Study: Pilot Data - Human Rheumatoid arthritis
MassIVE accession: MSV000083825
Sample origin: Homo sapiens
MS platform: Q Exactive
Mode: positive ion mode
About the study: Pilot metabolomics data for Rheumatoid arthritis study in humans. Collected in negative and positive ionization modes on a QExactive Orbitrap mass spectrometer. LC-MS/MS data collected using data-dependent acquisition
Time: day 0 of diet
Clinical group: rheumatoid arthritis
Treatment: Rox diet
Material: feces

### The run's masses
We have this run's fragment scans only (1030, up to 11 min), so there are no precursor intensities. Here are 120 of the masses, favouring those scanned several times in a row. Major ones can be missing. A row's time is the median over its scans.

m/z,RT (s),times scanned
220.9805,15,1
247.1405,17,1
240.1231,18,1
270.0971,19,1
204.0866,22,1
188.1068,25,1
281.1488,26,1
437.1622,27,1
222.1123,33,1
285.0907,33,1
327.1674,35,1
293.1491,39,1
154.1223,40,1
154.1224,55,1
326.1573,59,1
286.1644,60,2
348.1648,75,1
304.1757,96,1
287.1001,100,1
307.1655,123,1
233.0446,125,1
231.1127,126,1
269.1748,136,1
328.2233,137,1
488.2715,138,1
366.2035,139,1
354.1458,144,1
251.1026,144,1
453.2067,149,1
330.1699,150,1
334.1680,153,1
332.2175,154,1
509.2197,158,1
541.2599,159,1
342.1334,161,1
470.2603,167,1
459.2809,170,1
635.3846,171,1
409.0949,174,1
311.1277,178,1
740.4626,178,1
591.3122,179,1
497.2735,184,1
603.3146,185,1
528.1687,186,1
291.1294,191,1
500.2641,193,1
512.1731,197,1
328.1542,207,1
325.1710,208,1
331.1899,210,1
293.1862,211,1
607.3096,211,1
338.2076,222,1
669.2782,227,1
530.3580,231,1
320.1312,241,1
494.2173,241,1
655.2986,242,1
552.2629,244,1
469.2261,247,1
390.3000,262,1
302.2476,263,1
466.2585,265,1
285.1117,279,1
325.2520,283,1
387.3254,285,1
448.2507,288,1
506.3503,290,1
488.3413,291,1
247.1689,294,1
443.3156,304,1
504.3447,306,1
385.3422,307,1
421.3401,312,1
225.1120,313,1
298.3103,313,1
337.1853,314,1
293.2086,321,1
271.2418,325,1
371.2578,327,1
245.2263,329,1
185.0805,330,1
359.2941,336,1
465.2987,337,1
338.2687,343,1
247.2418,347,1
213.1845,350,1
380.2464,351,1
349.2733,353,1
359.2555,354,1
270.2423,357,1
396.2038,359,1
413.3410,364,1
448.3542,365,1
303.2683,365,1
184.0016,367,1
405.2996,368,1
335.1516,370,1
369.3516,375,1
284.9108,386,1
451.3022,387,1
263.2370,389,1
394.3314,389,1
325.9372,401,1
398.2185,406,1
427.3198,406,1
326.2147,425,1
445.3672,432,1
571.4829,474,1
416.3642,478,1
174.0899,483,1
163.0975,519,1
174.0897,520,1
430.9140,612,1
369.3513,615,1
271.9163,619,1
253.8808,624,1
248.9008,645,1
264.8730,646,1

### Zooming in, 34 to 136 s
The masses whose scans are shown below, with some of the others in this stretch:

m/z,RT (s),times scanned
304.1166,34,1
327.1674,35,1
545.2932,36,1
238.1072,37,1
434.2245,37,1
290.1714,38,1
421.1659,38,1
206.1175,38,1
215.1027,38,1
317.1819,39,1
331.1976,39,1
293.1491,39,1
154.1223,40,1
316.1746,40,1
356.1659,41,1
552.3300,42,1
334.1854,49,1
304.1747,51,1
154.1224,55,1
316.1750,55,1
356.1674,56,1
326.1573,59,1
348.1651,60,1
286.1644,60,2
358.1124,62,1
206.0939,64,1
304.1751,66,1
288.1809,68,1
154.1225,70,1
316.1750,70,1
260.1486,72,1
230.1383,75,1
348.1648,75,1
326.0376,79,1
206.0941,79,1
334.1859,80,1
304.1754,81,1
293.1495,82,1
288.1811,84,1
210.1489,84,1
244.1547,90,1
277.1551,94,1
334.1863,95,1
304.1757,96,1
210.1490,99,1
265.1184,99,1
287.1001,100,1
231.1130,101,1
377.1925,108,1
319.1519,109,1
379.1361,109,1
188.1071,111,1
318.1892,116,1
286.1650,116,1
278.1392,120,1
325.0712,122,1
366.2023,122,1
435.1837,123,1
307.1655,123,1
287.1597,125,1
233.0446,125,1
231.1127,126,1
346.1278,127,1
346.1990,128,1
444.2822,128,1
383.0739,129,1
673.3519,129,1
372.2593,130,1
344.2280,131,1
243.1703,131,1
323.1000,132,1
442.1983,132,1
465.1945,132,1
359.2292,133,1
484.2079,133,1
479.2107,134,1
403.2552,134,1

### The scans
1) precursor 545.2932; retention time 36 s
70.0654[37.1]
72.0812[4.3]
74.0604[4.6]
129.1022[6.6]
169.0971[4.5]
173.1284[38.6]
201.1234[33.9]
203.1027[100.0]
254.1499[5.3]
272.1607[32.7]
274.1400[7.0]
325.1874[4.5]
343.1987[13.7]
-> C23H41N6O9+; most likely C23H40N6O9 as [M+H]+. No structure assigned. Confidence 0.87. Class: Polypeptides.
Structure candidates for C23H40N6O9 [M+H]+, most likely first: CC(NC(=O)C(NC(=O)C(N)C(C)O)C(C)C)C(=O)NC(C)C(=O)N1CCCC1C(=O)NC(CO)C(=O)O, p=46% | something else, p=54%
Assigned peaks: 70.0654 C4H8N+ | 72.0812 C4H10N+ | 74.0604 C3H8NO+ | 129.1022 C6H13N2O+ | 169.0971 C8H13N2O2+ | 173.1284 C8H17N2O2+ | 201.1234 C9H17N2O3+ | 203.1027 C8H15N2O4+ | 254.1499 C12H20N3O3+ | 272.1607 C12H22N3O4+ | 274.1400 C11H20N3O5+ | 325.1874 C15H25N4O4+

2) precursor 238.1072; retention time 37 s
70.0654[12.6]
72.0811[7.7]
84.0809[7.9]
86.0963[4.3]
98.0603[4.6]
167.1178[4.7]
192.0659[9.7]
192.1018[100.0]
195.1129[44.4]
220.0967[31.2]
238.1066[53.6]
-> C12H16NO4+; most likely C12H15NO4 as [M+H]+. No structure assigned. Confidence 0.94. Class: Carboxylic acids and derivatives.
Assigned peaks: 70.0654 C4H8N+ | 72.0811 C4H10N+ | 84.0809 C5H10N+ | 86.0963 C5H12N+ | 98.0603 C5H8NO+ | 192.0659 C10H10NO3+ (C2H6O lost) | 192.1018 C11H14NO2+ (CH2O2 lost) | 220.0967 C12H14NO3+ (H2O lost) | 238.1066 C12H16NO4+ (precursor)

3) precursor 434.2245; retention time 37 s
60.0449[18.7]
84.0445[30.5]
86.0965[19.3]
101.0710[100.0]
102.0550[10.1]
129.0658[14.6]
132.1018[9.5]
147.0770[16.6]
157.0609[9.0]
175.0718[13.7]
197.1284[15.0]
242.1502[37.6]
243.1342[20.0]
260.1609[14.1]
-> C17H32N5O8+; most likely C17H31N5O8 as [M+H]+. No structure assigned. Confidence 0.99. Class: Polypeptides.
Assigned peaks: 60.0449 C2H6NO+ | 84.0445 C4H6NO+ | 86.0965 C5H12N+ | 101.0710 C4H9N2O+ | 102.0550 C4H8NO2+ | 129.0658 C5H9N2O2+ | 132.1018 C6H14NO2+ | 147.0770 C5H11N2O3+ | 157.0609 C6H9N2O3+ | 175.0718 C6H11N2O4+ | 197.1284 C10H17N2O2+ | 242.1502 C11H20N3O3+ | 243.1342 C11H19N2O4+ | 260.1609 C11H22N3O4+

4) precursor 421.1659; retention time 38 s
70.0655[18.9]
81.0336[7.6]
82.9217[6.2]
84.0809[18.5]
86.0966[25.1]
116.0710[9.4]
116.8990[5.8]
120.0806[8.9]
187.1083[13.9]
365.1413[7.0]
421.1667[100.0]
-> By mass alone: 120.0806 C8H10N+, 116.0710 C5H10NO2+, 86.0966 C5H12N+, 84.0809 C5H10N+, 81.0336 C5H5O+, 70.0655 C4H8N+. Often a marker: 120.0806 (phenylalanine immonium), 86.0966 (leucine or isoleucine immonium), 84.0809 (lysine or pipecolate immonium); isomers are possible. Formula candidates: C13H29N2O13+, score 0.09. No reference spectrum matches.

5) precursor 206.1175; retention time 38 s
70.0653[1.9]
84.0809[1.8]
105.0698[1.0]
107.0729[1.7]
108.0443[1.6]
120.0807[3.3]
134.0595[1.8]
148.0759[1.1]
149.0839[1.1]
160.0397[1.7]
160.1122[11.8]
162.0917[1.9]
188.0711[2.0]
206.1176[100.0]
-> The ion is C12H16NO2+. Confidence 0.98.
Assigned peaks: 70.0653 C4H8N+ | 84.0809 C5H10N+ | 105.0698 C8H9+ | 107.0729 C7H9N+• | 108.0443 C6H6NO+ (C6H10O lost) | 120.0807 C8H10N+ (C4H6O2 lost) | 134.0595 C8H8NO+ (C4H8O lost) | 148.0759 C9H10NO+ (C3H6O lost) | 160.1122 C11H14N+ (CH2O2 lost) | 162.0917 C10H12NO+ (C2H4O lost) | 206.1176 C12H16NO2+ (precursor)

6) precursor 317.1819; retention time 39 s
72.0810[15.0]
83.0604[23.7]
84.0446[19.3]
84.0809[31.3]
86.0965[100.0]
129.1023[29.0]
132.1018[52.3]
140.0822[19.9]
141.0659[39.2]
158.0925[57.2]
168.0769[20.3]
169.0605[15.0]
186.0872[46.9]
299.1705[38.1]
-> C13H25N4O5+; most likely C13H24N4O5 as [M+H]+. No structure assigned. Confidence 0.97.
Assigned peaks: 72.0810 C4H10N+ | 83.0604 C4H7N2+ | 84.0446 C4H6NO+ | 84.0809 C5H10N+ | 86.0965 C5H12N+ | 129.1023 C6H13N2O+ | 132.1018 C6H14NO2+ | 140.0822 C6H10N3O+ | 141.0659 C6H9N2O2+ | 158.0925 C6H12N3O2+ | 168.0769 C7H10N3O2+ | 169.0605 C7H9N2O3+ | 186.0872 C7H12N3O3+ | 299.1705 C13H23N4O4+ (H2O lost)

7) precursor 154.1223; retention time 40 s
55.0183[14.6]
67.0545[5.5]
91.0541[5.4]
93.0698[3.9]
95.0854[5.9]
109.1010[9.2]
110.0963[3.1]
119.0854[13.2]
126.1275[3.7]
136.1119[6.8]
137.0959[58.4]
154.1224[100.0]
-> The ion is C9H16NO+. Confidence 1.00.
Assigned peaks: 55.0183 C3H3O+ (C6H13N lost) | 67.0545 C5H7+ (C4H9NO lost) | 91.0541 C7H7+ | 93.0698 C7H9+ (C2H7NO lost) | 95.0854 C7H11+ (C2H5NO lost) | 109.1010 C8H13+ (CH3NO lost) | 110.0963 C7H12N+ (C2H4O lost) | 119.0854 C9H11+ (H2O + NH3 lost) | 126.1275 C8H16N+ (CO lost) | 136.1119 C9H14N+ (H2O lost) | 137.0959 C9H13O+ (NH3 lost) | 154.1224 C9H16NO+ (precursor)

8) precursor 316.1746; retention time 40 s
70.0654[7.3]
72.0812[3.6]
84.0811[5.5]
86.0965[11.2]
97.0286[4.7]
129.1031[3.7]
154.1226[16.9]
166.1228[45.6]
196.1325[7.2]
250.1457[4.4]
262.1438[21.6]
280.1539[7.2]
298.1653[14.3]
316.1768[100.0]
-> Best formula C15H25NO6 as [M+H]+; not identified further.
Assigned peaks: 70.0654 C4H8N+ | 72.0812 C4H10N+ | 84.0811 C5H10N+ | 86.0965 C5H12N+ | 97.0286 C5H5O2+ | 154.1226 C9H16NO+ | 166.1228 C10H16NO+ | 196.1325 C11H18NO2+ | 262.1438 C15H20NO3+ (3 H2O lost) | 280.1539 C15H22NO4+ (2 H2O lost) | 298.1653 C15H24NO5+ (H2O lost) | 316.1768 C15H26NO6+ (precursor)

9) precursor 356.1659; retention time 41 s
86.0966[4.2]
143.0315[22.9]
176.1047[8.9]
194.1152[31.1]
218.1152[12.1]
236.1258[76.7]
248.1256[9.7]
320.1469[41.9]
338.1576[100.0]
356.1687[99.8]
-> C15H27NNaO7+; most likely C15H27NO7 as [M+Na]+. No structure assigned. Confidence 0.96.
Assigned peaks: 86.0966 C5H12N+ | 143.0315 C4H8NaO4+ | 176.1047 C9H15NNaO+ | 194.1152 C9H17NNaO2+ | 218.1152 C11H17NNaO2+ | 236.1258 C11H19NNaO3+ | 248.1256 C12H19NNaO3+ | 338.1576 C15H25NNaO6+ (H2O lost) | 356.1687 C15H27NNaO7+ (precursor)

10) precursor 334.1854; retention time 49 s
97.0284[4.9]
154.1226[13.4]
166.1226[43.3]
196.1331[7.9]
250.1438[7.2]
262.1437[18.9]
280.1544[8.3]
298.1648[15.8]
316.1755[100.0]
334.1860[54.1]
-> C15H28NO7+; most likely C15H27NO7 as [M+H]+. No structure assigned. Confidence 0.91.
Assigned peaks: 97.0284 C5H5O2+ | 154.1226 C9H16NO+ | 166.1226 C10H16NO+ | 196.1331 C11H18NO2+ | 250.1438 C14H20NO3+ | 262.1437 C15H20NO3+ | 280.1544 C15H22NO4+ (3 H2O lost) | 298.1648 C15H24NO5+ (2 H2O lost) | 316.1755 C15H26NO6+ (H2O lost) | 334.1860 C15H28NO7+ (precursor)

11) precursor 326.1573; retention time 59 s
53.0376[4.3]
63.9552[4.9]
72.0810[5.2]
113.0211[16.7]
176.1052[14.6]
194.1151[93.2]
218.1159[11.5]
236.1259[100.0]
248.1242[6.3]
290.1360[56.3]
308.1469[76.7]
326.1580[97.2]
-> C14H25NNaO6+; most likely C14H25NO6 as [M+Na]+. No structure assigned. Confidence 0.97.
Structure candidates for C14H25NO6 [M+Na]+, most likely first: CC(C)CC1CC(=O)N(CC2(O)OCC(O)C(O)C2O)C1, p=29% | something else, p=71%
Assigned peaks: 53.0376 C4H5+ | 72.0810 C4H10N+ | 113.0211 C3H6NaO3+ | 176.1052 C9H15NNaO+ | 194.1151 C9H17NNaO2+ | 218.1159 C11H17NNaO2+ | 236.1259 C11H19NNaO3+ (C3H6O3 lost) | 308.1469 C14H23NNaO5+ (H2O lost) | 326.1580 C14H25NNaO6+ (precursor)

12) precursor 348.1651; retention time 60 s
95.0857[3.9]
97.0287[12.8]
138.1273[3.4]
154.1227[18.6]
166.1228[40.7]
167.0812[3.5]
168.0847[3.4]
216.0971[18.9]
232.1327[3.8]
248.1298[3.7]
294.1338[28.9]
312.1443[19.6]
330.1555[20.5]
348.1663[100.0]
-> The ion is C15H26NO8+. Confidence 0.98.
Assigned peaks: 95.0857 C7H11+ | 97.0287 C5H5O2+ | 138.1273 C9H16N+ | 154.1227 C9H16NO+ | 166.1228 C10H16NO+ | 232.1327 C14H18NO2+ | 294.1338 C15H20NO5+ (3 H2O lost) | 312.1443 C15H22NO6+ (2 H2O lost) | 330.1555 C15H24NO7+ (H2O lost) | 348.1663 C15H26NO8+ (precursor)

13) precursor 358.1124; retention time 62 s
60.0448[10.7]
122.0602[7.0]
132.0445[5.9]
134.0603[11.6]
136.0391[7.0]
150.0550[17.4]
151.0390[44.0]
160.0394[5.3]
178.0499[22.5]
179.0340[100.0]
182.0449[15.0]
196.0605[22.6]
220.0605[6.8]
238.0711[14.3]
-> The ion is C15H20NO9+. Confidence 1.00. Class: Carboxylic acids and derivatives.
Assigned peaks: 60.0448 C2H6NO+ | 122.0602 C7H8NO+ | 132.0445 C8H6NO+ | 134.0603 C8H8NO+ | 136.0391 C7H6NO2+ | 150.0550 C8H8NO2+ | 151.0390 C8H7O3+ | 160.0394 C9H6NO2+ | 178.0499 C9H8NO3+ | 179.0340 C9H7O4+ | 182.0449 C8H8NO4+ | 196.0605 C9H10NO4+ | 220.0605 C11H10NO4+ | 238.0711 C11H12NO5+

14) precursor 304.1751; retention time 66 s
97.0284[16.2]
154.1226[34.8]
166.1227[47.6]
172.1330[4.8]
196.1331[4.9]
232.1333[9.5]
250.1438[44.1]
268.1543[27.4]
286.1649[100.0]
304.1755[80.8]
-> C14H26NO6+; most likely C14H25NO6 as [M+H]+. No structure assigned. Confidence 0.99.
Structure candidates for C14H25NO6 [M+H]+, most likely first: O=C(O)CC1(CNCC2(O)OCC(O)C2O)CCCCC1 (in silico), p=14% | CC(C)CC1CC(=O)N(CC2(O)OCC(O)C(O)C2O)C1, p=3% | something else, p=83%
Assigned peaks: 97.0284 C5H5O2+ | 154.1226 C9H16NO+ | 166.1227 C10H16NO+ | 172.1330 C9H18NO2+ | 196.1331 C11H18NO2+ | 232.1333 C14H18NO2+ | 250.1438 C14H20NO3+ (3 H2O lost) | 268.1543 C14H22NO4+ (2 H2O lost) | 286.1649 C14H24NO5+ (H2O lost) | 304.1755 C14H26NO6+ (precursor)

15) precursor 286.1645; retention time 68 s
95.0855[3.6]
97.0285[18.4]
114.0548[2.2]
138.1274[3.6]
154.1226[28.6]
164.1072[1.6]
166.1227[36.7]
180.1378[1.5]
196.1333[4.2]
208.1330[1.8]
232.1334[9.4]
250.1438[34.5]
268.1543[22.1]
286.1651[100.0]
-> The ion is C14H24NO5+. Confidence 1.00.
Assigned peaks: 95.0855 C7H11+ | 97.0285 C5H5O2+ | 114.0548 C5H8NO2+ | 138.1274 C9H16N+ | 154.1226 C9H16NO+ | 164.1072 C10H14NO+ | 166.1227 C10H16NO+ | 180.1378 C11H18NO+ | 196.1333 C11H18NO2+ (C3H6O3 lost) | 208.1330 C12H18NO2+ (C2H6O3 lost) | 232.1334 C14H18NO2+ (3 H2O lost) | 250.1438 C14H20NO3+ (2 H2O lost) | 268.1543 C14H22NO4+ (H2O lost) | 286.1651 C14H24NO5+ (precursor)

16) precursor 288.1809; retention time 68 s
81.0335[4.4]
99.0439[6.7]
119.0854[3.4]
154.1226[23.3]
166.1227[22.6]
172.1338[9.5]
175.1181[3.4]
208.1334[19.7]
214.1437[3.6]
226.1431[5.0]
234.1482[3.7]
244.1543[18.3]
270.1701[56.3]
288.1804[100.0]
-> C14H26NO5+; most likely C14H25NO5 as [M+H]+. No structure assigned. Confidence 0.93.
Assigned peaks: 81.0335 C5H5O+ | 99.0439 C5H7O2+ | 119.0854 C9H11+ | 154.1226 C9H16NO+ | 166.1227 C10H16NO+ | 172.1338 C9H18NO2+ | 208.1334 C12H18NO2+ | 214.1437 C11H20NO3+ (C3H6O2 lost) | 226.1431 C12H20NO3+ (C2H6O2 lost) | 234.1482 C14H20NO2+ (3 H2O lost) | 244.1543 C12H22NO4+ (C2H4O lost) | 270.1701 C14H24NO4+ (H2O lost) | 288.1804 C14H26NO5+ (precursor)

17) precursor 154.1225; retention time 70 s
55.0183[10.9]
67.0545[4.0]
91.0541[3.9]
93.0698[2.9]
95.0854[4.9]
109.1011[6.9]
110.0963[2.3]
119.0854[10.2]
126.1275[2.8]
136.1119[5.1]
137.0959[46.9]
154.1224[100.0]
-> The ion is C9H16NO+. Confidence 1.00.
Assigned peaks: 55.0183 C3H3O+ (C6H13N lost) | 67.0545 C5H7+ (C4H9NO lost) | 91.0541 C7H7+ | 93.0698 C7H9+ (C2H7NO lost) | 95.0854 C7H11+ (C2H5NO lost) | 109.1011 C8H13+ (CH3NO lost) | 110.0963 C7H12N+ (C2H4O lost) | 119.0854 C9H11+ (H2O + NH3 lost) | 126.1275 C8H16N+ (CO lost) | 136.1119 C9H14N+ (H2O lost) | 137.0959 C9H13O+ (NH3 lost) | 154.1224 C9H16NO+ (precursor)

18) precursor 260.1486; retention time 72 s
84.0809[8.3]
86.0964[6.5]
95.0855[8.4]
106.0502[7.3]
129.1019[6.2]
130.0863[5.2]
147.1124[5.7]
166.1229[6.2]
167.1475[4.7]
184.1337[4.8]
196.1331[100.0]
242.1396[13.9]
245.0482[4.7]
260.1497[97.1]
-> C12H22NO5+; most likely C12H21NO5 as [M+H]+. No structure assigned. Confidence 0.86. Class: Carboxylic acids and derivatives.
Assigned peaks: 84.0809 C5H10N+ | 86.0964 C5H12N+ | 95.0855 C7H11+ | 106.0502 C3H8NO3+ | 130.0863 C6H12NO2+ | 166.1229 C10H16NO+ (C2H6O4 lost) | 184.1337 C10H18NO2+ (C2H4O3 lost) | 196.1331 C11H18NO2+ (CH2O2 + H2O lost) | 242.1396 C12H20NO4+ (H2O lost) | 260.1497 C12H22NO5+ (precursor)

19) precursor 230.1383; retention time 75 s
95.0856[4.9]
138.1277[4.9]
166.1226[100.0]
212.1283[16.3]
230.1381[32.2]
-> C11H20NO4+; most likely C11H19NO4 as [M+H]+. No structure assigned. Confidence 0.98. Class: Carboxylic acids and derivatives.
Structure candidates for C11H19NO4 [M+H]+, most likely first: O=C(O)CNCC1(CC(=O)O)CCCCC1 (in silico), p=13% | CCCCCCC(=CC(=O)O)NCC(=O)O (in silico), p=3% | something else, p=84%
Assigned peaks: 95.0856 C7H11+ | 138.1277 C9H16N+ (C2H4O4 lost) | 166.1226 C10H16NO+ (CH2O2 + H2O lost) | 212.1283 C11H18NO3+ (H2O lost) | 230.1381 C11H20NO4+ (precursor)

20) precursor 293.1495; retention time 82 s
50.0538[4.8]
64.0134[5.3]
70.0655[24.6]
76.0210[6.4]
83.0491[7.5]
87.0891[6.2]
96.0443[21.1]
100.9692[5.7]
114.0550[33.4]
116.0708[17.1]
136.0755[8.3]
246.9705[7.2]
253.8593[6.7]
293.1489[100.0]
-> The ion is C15H21N2O4+. Confidence 0.98. Class: Carboxylic acids and derivatives.
Structure candidates for C15H20N2O4 [M+H]+, most likely first: O=C(O)C1CCCN1C(=O)CCCCn1ccccc1=O, p=30% | something else, p=70%
Assigned peaks: 70.0655 C4H8N+ | 83.0491 C5H7O+ | 96.0443 C5H6NO+ | 114.0550 C5H8NO2+ | 116.0708 C5H10NO2+ | 136.0755 C8H10NO+ | 293.1489 C15H21N2O4+ (precursor)

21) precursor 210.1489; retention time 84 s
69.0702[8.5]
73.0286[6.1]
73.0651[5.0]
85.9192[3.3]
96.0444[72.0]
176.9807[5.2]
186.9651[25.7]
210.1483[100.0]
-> The ion is C12H20NO2+. Confidence 0.99.
Structure candidates for C12H19NO2 [M+H]+, most likely first: 7-pyridin-3-yloxyheptan-1-ol, OCCCCCCCOc1cccnc1, p=11% | something else, p=89%
Assigned peaks: 69.0702 C5H9+ | 73.0286 C3H5O2+ | 73.0651 C4H9O+ | 96.0444 C5H6NO+ | 210.1483 C12H20NO2+ (precursor)

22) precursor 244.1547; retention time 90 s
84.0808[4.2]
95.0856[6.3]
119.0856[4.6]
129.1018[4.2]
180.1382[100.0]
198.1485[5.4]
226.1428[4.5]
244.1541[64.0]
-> The ion is C12H22NO4+. Confidence 0.99. Class: Carboxylic acids and derivatives.
Assigned peaks: 84.0808 C5H10N+ | 95.0856 C7H11+ | 119.0856 C9H11+ | 180.1382 C11H18NO+ (CH2O2 + H2O lost) | 198.1485 C11H20NO2+ (CH2O2 lost) | 226.1428 C12H20NO3+ (H2O lost) | 244.1541 C12H22NO4+ (precursor)

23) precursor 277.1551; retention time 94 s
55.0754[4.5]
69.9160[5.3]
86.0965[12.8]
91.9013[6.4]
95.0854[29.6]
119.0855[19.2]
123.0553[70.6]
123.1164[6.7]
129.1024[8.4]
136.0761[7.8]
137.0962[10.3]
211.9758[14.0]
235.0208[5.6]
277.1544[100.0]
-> The ion is C15H21N2O3+. Confidence 0.98.
Assigned peaks: 86.0965 C5H12N+ | 95.0854 C7H11+ | 119.0855 C9H11+ | 123.0553 C6H7N2O+ | 123.1164 C9H15+ | 129.1024 C6H13N2O+ | 136.0761 C8H10NO+ | 137.0962 C9H13O+ | 277.1544 C15H21N2O3+ (precursor)

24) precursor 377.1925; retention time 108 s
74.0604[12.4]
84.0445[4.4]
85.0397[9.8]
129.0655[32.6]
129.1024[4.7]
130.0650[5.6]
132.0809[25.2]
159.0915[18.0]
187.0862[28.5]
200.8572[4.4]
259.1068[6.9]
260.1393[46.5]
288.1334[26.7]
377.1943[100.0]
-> By mass alone: 159.0915 C10H11N2+, 132.0809 C9H10N+, 130.0650 C9H8N+, 129.1024 C6H13N2O+, 129.0655 C5H9N2O2+, 85.0397 C3H5N2O+, 84.0445 C4H6NO+, 74.0604 C3H8NO+. Often a marker: 159.0915 (tryptophan immonium); isomers are possible. Formula candidates: C17H25N6O4+, score 0.21. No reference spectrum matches.

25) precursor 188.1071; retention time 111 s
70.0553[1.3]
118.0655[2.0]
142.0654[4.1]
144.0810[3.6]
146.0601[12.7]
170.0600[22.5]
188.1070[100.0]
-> Best ion formula, uncertain: C12H14NO+.

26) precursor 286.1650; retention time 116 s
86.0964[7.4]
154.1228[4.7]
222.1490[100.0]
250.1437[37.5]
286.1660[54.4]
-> C14H24NO5+; most likely C14H23NO5 as [M+H]+. No structure assigned. Confidence 0.80.
Assigned peaks: 86.0964 C5H12N+ | 154.1228 C9H16NO+ | 222.1490 C13H20NO2+ (CH2O2 + H2O lost) | 250.1437 C14H20NO3+ (2 H2O lost) | 286.1660 C14H24NO5+ (precursor)

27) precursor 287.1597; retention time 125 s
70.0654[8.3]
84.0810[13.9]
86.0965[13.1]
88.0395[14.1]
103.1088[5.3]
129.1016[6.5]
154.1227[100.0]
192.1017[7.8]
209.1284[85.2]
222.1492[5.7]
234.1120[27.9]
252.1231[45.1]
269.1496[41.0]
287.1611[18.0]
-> [M+H]+ of C13H22N2O5, probably NC(CC(=O)O)C(=O)NCC1(CC(=O)O)CCCCC1. Confidence 0.76. Class: Carboxylic acids and derivatives.
Structure candidates for C13H22N2O5 [M+H]+, most likely first: NC(CC(=O)O)C(=O)NCC1(CC(=O)O)CCCCC1, p=76% | something else, p=24%
Assigned peaks: 70.0654 C4H8N+ | 84.0810 C5H10N+ | 86.0965 C5H12N+ | 88.0395 C3H6NO2+ | 129.1016 C6H13N2O+ | 154.1227 C9H16NO+ | 192.1017 C11H14NO2+ | 209.1284 C11H17N2O2+ (C2H6O3 lost) | 234.1120 C13H16NO3+ (2 H2O + NH3 lost) | 252.1231 C13H18NO4+ (H2O + NH3 lost) | 269.1496 C13H21N2O4+ (H2O lost) | 287.1611 C13H23N2O5+ (precursor)

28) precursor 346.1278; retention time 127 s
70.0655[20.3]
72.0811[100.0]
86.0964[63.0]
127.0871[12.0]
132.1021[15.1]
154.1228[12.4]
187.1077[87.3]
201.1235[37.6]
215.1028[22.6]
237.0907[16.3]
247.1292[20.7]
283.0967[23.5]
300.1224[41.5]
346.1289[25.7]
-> C18H20NO6+; most likely C18H19NO6 as [M+H]+. No structure assigned. Confidence 0.88. Class: Carboxylic acids and derivatives. This scan alone may not settle the call.
Assigned peaks: 70.0655 C4H8N+ | 72.0811 C4H10N+ | 86.0964 C5H12N+ | 132.1021 C6H14NO2+ | 237.0907 C16H13O2+ | 283.0967 C17H15O4+ (CH5NO2 lost) | 300.1224 C17H18NO4+ (CH2O2 lost) | 346.1289 C18H20NO6+ (precursor)

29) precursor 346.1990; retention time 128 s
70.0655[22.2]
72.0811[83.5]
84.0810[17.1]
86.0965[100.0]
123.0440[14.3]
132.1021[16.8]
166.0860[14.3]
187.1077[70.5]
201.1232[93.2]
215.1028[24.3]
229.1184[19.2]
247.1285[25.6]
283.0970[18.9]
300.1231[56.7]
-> By mass alone: 132.1021 C6H14NO2+, 123.0440 C7H7O2+, 86.0965 C5H12N+, 84.0810 C5H10N+, 72.0811 C4H10N+, 70.0655 C4H8N+. Often a marker: 86.0965 (leucine or isoleucine immonium), 84.0810 (lysine or pipecolate immonium), 70.0655 (proline immonium); isomers are possible. No formula scored well. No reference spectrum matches.

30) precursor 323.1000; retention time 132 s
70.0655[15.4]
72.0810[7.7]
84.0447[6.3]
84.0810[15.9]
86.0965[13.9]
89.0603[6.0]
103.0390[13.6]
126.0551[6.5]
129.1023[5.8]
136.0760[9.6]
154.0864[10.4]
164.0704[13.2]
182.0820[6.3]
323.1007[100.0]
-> Best ion formula, uncertain: C16H16N2NaO4+. This ion alone may not settle the call. Confidence 0.58.
Assigned peaks: 70.0655 C4H8N+ | 72.0810 C4H10N+ | 84.0447 C4H6NO+ | 84.0810 C5H10N+ | 103.0390 C4H7O3+ | 126.0551 C6H8NO2+ | 136.0760 C8H10NO+ | 154.0864 C8H12NO2+ | 164.0704 C9H10NO2+ | 182.0820 C9H12NO3+ | 323.1007 C16H16N2NaO4+ (precursor)

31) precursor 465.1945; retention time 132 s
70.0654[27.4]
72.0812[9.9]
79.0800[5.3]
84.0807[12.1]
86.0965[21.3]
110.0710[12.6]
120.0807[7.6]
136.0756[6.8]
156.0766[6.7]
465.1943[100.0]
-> By mass alone: 156.0766 C6H10N3O2+, 136.0756 C8H10NO+, 120.0807 C8H10N+, 110.0710 C5H8N3+, 86.0965 C5H12N+, 84.0807 C5H10N+, 72.0812 C4H10N+, 70.0654 C4H8N+. Often a marker: 136.0756 (tyrosine immonium), 120.0807 (phenylalanine immonium), 110.0710 (histidine immonium); isomers are possible. Formula candidates: C25H29N4O3S+, score 0.16. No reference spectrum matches.

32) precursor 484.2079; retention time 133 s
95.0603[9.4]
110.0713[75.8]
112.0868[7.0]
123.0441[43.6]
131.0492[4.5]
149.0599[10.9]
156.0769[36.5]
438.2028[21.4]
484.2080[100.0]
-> Precursor loses CH2O2 to 438.2028. Formula candidates: C25H30N3O7+, score 0.55. Top candidate: [M+H]+ of C25H29N3O7. Assuming C25H30N3O7+: fragment formulas: 438.2028 C24H28N3O5+, 156.0769 C6H10N3O2+, 149.0599 C9H9O2+, 131.0492 C9H7O+, 123.0441 C7H7O2+, 112.0868 C5H10N3+, 110.0713 C5H8N3+, 95.0603 C5H7N2+. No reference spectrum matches.

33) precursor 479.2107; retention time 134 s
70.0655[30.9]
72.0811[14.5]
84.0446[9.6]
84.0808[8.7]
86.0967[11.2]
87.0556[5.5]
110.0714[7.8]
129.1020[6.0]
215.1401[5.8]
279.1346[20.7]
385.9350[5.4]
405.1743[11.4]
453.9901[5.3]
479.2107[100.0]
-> By mass alone: 129.1020 C6H13N2O+, 110.0714 C5H8N3+, 87.0556 C3H7N2O+, 86.0967 C5H12N+, 84.0808 C5H10N+, 84.0446 C4H6NO+, 72.0811 C4H10N+, 70.0655 C4H8N+. Often a marker: 110.0714 (histidine immonium), 86.0967 (leucine or isoleucine immonium), 84.0808 (lysine or pipecolate immonium); isomers are possible. Formula candidates: C20H32N4NaO8+, score 0.10. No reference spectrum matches.

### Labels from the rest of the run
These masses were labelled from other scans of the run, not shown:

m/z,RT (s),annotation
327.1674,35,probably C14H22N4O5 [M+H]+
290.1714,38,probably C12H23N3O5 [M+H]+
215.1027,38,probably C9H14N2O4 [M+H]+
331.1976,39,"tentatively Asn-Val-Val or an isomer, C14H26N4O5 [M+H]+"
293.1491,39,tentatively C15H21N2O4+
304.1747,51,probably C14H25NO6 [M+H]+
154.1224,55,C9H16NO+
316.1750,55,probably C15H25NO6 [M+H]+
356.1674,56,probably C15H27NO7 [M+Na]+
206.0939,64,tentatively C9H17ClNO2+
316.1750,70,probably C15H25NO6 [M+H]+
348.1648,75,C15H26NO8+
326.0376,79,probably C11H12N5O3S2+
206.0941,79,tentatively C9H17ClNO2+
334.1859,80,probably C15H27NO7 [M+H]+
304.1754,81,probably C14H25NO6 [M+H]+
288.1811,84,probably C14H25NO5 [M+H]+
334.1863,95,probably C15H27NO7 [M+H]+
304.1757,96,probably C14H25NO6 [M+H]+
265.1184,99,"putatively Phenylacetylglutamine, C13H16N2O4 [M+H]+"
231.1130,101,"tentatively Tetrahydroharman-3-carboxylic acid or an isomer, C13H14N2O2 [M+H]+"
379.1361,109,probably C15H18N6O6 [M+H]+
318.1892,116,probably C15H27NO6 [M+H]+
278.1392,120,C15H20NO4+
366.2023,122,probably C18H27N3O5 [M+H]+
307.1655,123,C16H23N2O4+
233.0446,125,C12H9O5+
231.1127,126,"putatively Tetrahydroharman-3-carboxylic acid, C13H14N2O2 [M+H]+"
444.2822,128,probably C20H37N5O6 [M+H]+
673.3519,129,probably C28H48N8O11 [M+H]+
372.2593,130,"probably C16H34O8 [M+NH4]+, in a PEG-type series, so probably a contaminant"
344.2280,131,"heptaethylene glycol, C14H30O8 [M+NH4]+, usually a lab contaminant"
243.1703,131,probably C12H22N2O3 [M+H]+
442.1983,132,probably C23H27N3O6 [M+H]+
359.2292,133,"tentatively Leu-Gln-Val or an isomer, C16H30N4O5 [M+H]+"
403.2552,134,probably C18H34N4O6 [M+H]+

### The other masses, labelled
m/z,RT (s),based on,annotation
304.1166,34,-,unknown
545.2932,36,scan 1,probably C23H40N6O9 [M+H]+
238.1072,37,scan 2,probably C12H15NO4 [M+H]+
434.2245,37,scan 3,probably C17H31N5O8 [M+H]+
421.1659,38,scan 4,unknown
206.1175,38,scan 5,C12H16NO2+
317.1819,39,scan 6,probably C13H24N4O5 [M+H]+
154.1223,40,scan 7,C9H16NO+
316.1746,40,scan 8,probably C15H25NO6 [M+H]+
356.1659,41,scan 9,probably C15H27NO7 [M+Na]+
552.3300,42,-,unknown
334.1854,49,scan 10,probably C15H27NO7 [M+H]+
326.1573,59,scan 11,probably C14H25NO6 [M+Na]+
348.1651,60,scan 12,C15H26NO8+
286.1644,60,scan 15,C14H24NO5+
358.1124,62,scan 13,C15H20NO9+
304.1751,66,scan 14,probably C14H25NO6 [M+H]+
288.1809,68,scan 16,probably C14H25NO5 [M+H]+
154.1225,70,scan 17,C9H16NO+
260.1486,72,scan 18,probably C12H21NO5 [M+H]+
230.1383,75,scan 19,probably C11H19NO4 [M+H]+
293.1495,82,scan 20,C15H21N2O4+
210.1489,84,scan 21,C12H20NO2+
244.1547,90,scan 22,C12H22NO4+
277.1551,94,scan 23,C15H21N2O3+
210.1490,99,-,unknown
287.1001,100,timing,probably [M+Na]+ of the molecule that gives 265.1184 (putatively Phenylacetylglutamine)
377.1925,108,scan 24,unknown
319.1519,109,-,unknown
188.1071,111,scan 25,tentatively C12H14NO+
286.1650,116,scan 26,probably C14H23NO5 [M+H]+
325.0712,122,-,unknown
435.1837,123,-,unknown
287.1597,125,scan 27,"likely NC(CC(=O)O)C(=O)NCC1(CC(=O)O)CCCCC1, C13H22N2O5 [M+H]+"
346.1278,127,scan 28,probably C18H19NO6 [M+H]+
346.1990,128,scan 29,unknown
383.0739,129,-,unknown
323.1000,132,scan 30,tentatively C16H16N2NaO4+
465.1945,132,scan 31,unknown
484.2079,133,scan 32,unknown
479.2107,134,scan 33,unknown

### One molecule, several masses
- At 99 s, 2 masses probably come from one molecule, putatively Phenylacetylglutamine (C13H16N2O4): 265.1184 [M+H]+ and 287.1001 [M+Na]+.